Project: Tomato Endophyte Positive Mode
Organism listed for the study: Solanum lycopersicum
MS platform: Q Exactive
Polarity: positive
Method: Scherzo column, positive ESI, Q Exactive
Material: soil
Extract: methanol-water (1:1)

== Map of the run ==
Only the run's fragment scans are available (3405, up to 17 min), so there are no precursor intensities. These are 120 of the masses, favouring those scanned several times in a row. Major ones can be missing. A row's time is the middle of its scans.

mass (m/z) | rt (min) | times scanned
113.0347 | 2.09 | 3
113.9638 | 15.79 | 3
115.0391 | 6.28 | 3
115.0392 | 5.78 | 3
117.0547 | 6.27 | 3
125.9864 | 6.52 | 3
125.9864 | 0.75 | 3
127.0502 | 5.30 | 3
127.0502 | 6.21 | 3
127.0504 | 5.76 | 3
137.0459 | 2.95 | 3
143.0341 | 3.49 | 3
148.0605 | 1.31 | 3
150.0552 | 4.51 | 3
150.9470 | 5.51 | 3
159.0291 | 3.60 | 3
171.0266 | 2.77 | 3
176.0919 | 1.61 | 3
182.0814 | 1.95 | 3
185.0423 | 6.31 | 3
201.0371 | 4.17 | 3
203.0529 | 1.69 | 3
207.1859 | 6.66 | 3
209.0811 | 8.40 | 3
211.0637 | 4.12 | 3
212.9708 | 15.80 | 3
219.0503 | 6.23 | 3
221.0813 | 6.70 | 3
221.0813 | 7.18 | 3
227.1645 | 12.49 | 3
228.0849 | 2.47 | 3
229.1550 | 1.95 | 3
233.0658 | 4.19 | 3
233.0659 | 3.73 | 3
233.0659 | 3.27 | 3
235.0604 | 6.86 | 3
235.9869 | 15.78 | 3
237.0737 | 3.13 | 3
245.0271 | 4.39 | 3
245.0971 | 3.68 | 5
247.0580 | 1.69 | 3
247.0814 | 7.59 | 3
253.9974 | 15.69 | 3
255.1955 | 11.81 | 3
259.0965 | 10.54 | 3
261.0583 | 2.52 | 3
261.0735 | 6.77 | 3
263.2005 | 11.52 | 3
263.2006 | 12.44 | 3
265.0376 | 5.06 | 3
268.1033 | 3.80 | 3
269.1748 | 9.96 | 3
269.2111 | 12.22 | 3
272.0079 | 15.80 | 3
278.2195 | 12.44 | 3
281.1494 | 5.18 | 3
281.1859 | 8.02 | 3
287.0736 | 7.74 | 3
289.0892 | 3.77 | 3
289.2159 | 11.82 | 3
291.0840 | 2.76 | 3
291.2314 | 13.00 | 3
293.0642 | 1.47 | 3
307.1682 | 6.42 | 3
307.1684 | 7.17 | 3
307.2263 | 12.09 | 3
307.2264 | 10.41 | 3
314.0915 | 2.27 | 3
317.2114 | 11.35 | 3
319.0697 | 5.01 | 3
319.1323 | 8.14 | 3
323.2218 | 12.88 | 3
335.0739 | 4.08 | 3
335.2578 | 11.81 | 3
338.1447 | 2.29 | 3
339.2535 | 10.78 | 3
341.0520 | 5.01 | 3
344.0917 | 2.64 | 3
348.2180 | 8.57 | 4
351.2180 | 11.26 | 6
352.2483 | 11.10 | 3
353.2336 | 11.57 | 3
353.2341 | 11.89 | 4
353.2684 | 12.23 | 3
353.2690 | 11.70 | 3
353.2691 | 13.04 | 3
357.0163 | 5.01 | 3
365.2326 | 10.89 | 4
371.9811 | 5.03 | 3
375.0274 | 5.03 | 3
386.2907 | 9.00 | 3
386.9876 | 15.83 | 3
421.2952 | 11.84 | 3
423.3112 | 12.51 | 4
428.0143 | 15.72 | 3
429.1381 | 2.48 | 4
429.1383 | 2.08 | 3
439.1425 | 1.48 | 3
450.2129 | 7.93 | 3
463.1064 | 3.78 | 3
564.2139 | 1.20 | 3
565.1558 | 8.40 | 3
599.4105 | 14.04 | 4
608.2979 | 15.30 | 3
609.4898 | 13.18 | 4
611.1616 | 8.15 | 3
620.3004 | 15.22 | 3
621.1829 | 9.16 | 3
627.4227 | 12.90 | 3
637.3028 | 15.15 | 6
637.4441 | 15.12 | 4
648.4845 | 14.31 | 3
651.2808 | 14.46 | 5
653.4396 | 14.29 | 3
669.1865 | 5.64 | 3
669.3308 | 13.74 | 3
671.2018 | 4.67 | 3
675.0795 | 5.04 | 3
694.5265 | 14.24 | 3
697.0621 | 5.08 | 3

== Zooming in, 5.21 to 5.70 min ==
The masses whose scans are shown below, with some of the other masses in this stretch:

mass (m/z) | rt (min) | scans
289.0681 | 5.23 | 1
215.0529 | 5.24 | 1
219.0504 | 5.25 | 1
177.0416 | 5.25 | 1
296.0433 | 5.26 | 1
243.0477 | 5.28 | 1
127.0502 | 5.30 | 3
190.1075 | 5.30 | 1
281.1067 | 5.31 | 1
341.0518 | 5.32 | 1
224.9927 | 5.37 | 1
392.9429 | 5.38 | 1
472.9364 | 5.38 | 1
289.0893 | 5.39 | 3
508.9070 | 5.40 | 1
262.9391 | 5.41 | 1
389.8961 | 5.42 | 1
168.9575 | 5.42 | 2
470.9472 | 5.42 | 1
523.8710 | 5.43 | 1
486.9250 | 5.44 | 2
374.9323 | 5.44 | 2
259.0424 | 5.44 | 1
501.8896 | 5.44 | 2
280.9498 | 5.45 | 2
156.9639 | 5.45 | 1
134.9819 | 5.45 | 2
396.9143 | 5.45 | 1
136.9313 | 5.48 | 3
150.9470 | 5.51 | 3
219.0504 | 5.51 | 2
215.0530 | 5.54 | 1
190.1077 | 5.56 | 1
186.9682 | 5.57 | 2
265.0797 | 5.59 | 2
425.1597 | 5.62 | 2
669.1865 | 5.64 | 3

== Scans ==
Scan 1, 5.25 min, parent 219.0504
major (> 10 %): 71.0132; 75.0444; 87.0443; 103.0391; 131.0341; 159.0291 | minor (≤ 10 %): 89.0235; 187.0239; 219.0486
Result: Ion C8H11O7+, likely [M+H]+ of C8H10O7; structure open. Estimated probability 0.76.
Peaks: 71.0132 C3H3O2+ | 75.0444 C3H7O2+ | 87.0443 C4H7O2+ | 89.0235 C3H5O3+ | 103.0391 C4H7O3+ | 131.0341 C5H7O4+ (loss of C3H4O3) | 159.0291 C6H7O5+ (loss of C2H4O2) | 187.0239 C7H7O6+ (loss of CH4O) | 219.0486 C8H11O7+ precursor

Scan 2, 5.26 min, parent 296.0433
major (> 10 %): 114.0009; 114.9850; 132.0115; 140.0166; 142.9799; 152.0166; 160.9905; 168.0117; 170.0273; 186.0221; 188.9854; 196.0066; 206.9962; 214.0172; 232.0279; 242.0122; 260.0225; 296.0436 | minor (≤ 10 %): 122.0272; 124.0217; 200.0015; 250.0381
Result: Ion C9H14NO8S+, likely [M+H]+ of C9H13NO8S; structure open. Estimated probability 0.83.
Peaks: 114.0009 C4H4NOS+ | 114.9850 C4H3O2S+ | 122.0272 C3H8NO2S+ | 124.0217 C6H6NS+ | 132.0115 C4H6NO2S+ | 140.0166 C6H6NOS+ | 142.9799 C5H3O3S+ | 152.0166 C7H6NOS+ | 160.9905 C5H5O4S+ | 168.0117 C7H6NO2S+ | 170.0273 C7H8NO2S+ | 186.0221 C7H8NO3S+ | 188.9854 C6H5O5S+ | 196.0066 C8H6NO3S+ | 200.0015 C7H6NO4S+ | 206.9962 C6H7O6S+ (loss of C3H7NO2) | 214.0172 C8H8NO4S+ | 232.0279 C8H10NO5S+ (loss of CH2O2 + H2O) | 242.0122 C9H8NO5S+ (loss of 3 H2O) | 250.0381 C8H12NO6S+ (loss of CH2O2) | 260.0225 C9H10NO6S+ (loss of 2 H2O) | 296.0436 C9H14NO8S+ precursor
Candidates for C9H13NO8S [M+H]+, with the chance of each: 0.21 NC(CSC(C(=O)O)C(CC(=O)O)C(=O)O)C(=O)O (in silico) | 0.79 not listed

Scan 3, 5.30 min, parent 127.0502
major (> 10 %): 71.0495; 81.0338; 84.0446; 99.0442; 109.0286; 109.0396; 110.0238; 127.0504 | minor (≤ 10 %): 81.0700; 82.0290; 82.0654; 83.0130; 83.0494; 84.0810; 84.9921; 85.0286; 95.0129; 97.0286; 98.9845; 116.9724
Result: Ion formula C5H7N2O2+; adduct and structure open.

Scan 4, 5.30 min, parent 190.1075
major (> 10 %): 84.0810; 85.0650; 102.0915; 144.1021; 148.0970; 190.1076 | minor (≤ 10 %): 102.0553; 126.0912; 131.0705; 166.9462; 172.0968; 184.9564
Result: Ion formula C8H16NO4+; adduct and structure open. Estimated probability 1.00.
Peaks: 84.0810 C5H10N+ | 85.0650 C5H9O+ | 102.0915 C5H12NO+ (loss of C3H4O3) | 144.1021 C7H14NO2+ (loss of CH2O2) | 148.0970 C6H14NO3+ (loss of C2H2O) | 190.1076 C8H16NO4+ precursor

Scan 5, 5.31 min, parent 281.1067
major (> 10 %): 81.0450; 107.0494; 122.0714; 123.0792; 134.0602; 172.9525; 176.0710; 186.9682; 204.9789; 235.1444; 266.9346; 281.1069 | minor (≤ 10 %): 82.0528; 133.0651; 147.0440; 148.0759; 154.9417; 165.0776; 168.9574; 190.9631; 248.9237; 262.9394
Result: Tentative composition C12H17N4O2S+.

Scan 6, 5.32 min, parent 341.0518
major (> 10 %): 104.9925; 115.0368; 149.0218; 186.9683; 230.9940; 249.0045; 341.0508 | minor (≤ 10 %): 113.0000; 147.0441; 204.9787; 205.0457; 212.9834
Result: Tentatively O=S(=O)(O)CC1OC(OCC(O)CO)C(O)C(O)C1O or a related isomer (C9H18O10S, [M+Na]+). Estimated probability 0.68. Likely class: Glycerolipids.
Peaks: 115.0368 C3H8NaO3+ | 204.9787 C4H6NaO6S+ | 249.0045 C6H10NaO7S+ (loss of C3H8O3) | 341.0508 C9H18NaO10S+ precursor

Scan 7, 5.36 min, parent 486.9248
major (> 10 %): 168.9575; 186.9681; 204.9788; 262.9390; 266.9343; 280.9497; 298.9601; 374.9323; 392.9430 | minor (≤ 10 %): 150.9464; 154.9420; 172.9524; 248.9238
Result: Reads as inorganic or metal-containing ion. Estimated probability 0.80.

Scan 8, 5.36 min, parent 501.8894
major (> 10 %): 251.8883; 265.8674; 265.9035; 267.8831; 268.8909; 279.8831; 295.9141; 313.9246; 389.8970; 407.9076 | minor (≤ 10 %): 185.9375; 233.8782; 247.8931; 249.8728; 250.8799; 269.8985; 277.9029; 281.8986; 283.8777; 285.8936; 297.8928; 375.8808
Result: Reads as inorganic or metal-containing ion. Estimated probability 0.80.

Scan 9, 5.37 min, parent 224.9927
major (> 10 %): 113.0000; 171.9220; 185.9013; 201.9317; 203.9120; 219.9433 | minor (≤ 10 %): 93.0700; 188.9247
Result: Reads as inorganic or metal-containing ion. Estimated probability 0.80.

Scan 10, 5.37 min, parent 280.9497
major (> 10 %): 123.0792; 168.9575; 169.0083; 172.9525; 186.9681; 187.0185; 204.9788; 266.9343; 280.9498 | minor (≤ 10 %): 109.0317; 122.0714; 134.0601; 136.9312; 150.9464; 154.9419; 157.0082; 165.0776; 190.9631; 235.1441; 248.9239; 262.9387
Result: Reads as inorganic or metal-containing ion. Estimated probability 0.80.

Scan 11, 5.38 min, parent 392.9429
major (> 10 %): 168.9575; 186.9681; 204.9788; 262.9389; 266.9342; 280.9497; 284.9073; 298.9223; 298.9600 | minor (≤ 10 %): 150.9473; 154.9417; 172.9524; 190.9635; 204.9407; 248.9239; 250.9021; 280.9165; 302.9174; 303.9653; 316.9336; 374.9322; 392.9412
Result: Reads as inorganic or metal-containing ion. Estimated probability 0.80.

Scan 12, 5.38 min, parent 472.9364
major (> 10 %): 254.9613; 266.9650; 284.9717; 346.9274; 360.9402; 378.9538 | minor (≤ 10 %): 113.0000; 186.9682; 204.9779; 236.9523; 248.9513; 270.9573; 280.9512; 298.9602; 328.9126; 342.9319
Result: Reads as inorganic or metal-containing ion. Estimated probability 0.80.

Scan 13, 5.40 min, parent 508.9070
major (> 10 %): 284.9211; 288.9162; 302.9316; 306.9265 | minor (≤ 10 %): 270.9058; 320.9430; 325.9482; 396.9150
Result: Reads as inorganic or metal-containing ion. Estimated probability 0.80.

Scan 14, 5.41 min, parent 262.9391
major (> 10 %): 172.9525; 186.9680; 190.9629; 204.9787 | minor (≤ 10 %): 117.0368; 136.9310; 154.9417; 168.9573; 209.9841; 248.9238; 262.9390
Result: Reads as inorganic or metal-containing ion. Estimated probability 0.80.

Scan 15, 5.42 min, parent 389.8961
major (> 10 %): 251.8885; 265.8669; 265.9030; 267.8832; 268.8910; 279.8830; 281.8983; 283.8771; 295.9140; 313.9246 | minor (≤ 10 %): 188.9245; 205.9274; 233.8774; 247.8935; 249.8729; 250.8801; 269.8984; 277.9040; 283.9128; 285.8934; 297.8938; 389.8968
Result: Reads as inorganic or metal-containing ion. Estimated probability 0.80.

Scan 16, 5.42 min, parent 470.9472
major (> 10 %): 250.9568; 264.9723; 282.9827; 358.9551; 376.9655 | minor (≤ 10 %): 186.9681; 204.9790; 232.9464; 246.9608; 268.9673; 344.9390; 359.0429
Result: Reads as inorganic or metal-containing ion. Estimated probability 0.80.

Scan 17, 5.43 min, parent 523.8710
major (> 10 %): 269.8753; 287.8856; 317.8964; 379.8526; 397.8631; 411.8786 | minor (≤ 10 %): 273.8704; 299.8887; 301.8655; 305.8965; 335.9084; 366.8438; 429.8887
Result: Reads as inorganic or metal-containing ion. Estimated probability 0.80.

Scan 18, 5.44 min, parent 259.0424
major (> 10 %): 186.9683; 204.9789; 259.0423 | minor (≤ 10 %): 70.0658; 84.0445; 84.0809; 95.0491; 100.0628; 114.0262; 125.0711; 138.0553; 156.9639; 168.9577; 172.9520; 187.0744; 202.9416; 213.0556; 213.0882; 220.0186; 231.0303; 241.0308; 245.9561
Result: Reads as inorganic or metal-containing ion. Estimated probability 0.80.

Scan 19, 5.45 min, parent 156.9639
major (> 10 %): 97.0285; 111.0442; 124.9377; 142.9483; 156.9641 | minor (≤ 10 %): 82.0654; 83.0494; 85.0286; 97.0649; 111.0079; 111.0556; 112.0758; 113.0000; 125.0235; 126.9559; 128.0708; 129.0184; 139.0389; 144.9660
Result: Precursor loses CH4O to 124.9377.

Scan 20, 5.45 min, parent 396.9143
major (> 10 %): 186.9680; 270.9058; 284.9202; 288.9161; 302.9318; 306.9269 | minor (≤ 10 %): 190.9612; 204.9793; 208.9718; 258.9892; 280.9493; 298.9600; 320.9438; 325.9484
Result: Reads as inorganic or metal-containing ion. Estimated probability 0.80.

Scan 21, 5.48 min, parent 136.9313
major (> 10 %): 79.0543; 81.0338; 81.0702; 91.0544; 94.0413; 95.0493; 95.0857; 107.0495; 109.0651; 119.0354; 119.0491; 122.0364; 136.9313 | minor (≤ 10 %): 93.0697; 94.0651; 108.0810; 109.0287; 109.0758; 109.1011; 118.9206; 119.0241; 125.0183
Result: No annotation.

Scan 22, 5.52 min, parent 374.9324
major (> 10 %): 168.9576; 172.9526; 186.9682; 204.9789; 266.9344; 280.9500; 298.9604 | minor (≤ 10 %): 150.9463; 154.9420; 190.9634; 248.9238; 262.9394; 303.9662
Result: Reads as inorganic or metal-containing ion. Estimated probability 0.80.

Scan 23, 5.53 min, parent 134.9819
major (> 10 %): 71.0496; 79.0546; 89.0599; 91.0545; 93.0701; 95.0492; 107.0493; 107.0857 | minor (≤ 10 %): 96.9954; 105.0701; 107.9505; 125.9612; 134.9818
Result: Tentative composition CH5NaO4P+. Another ion of the same compound would help confirm this. Much of the strong signal is not assigned to this ion.

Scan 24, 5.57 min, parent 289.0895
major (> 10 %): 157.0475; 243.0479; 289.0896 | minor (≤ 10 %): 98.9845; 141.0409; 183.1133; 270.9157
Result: Ion C10H18NaO8+, likely [M+Na]+ of C10H18O8; structure open. Estimated probability 0.77. Likely class: Organooxygen compounds.
Peaks: 157.0475 C5H10NaO4+ | 243.0479 C8H12NaO7+ (loss of C2H6O) | 289.0896 C10H18NaO8+ precursor

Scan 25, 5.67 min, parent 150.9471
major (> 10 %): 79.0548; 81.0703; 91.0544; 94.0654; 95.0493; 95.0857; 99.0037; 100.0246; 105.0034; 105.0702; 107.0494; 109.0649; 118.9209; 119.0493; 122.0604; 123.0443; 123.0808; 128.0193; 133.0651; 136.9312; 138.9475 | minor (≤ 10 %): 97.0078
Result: Precursor loses CH4O to 118.9209.

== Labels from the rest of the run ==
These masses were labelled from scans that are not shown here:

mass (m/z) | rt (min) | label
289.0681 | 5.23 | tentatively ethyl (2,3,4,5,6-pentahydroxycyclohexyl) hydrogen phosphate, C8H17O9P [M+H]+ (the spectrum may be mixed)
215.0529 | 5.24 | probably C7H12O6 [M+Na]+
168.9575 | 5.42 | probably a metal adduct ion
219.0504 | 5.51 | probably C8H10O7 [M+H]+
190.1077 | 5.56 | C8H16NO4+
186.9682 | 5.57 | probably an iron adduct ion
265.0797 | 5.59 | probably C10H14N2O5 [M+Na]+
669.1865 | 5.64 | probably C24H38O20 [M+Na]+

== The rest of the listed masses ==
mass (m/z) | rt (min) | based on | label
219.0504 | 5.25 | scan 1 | probably C8H10O7 [M+H]+
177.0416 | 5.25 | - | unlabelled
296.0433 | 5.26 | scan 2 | probably C9H13NO8S [M+H]+
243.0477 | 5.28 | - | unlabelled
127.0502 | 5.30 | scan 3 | probably C5H7N2O2+
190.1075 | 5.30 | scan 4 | C8H16NO4+
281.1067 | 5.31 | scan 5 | tentatively C12H17N4O2S+
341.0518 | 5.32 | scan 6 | tentatively O=S(=O)(O)CC1OC(OCC(O)CO)C(O)C(O)C1O or an isomer, C9H18O10S [M+Na]+
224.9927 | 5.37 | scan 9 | probably an inorganic or metal-containing ion
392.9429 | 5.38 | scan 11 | probably an inorganic or metal-containing ion
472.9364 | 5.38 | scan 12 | probably an inorganic or metal-containing ion
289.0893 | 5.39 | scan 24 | probably C10H18O8 [M+Na]+
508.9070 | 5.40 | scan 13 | probably an inorganic or metal-containing ion
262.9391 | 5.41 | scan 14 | probably an inorganic or metal-containing ion
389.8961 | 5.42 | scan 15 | probably an inorganic or metal-containing ion
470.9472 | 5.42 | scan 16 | probably an inorganic or metal-containing ion
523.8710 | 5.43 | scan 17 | probably an inorganic or metal-containing ion
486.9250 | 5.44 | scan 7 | probably an inorganic or metal-containing ion
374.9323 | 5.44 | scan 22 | probably an inorganic or metal-containing ion
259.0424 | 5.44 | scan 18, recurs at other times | probably an inorganic or metal-containing ion (perhaps background, or a peak's tail)
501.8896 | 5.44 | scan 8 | probably an inorganic or metal-containing ion
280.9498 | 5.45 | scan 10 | probably an inorganic or metal-containing ion
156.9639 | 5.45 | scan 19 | unlabelled
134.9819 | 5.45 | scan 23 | tentatively CH5NaO4P+ (the spectrum may be mixed)
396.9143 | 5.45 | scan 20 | probably an inorganic or metal-containing ion
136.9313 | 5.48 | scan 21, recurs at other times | unlabelled (perhaps background, or a peak's tail)
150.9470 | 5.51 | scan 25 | unlabelled
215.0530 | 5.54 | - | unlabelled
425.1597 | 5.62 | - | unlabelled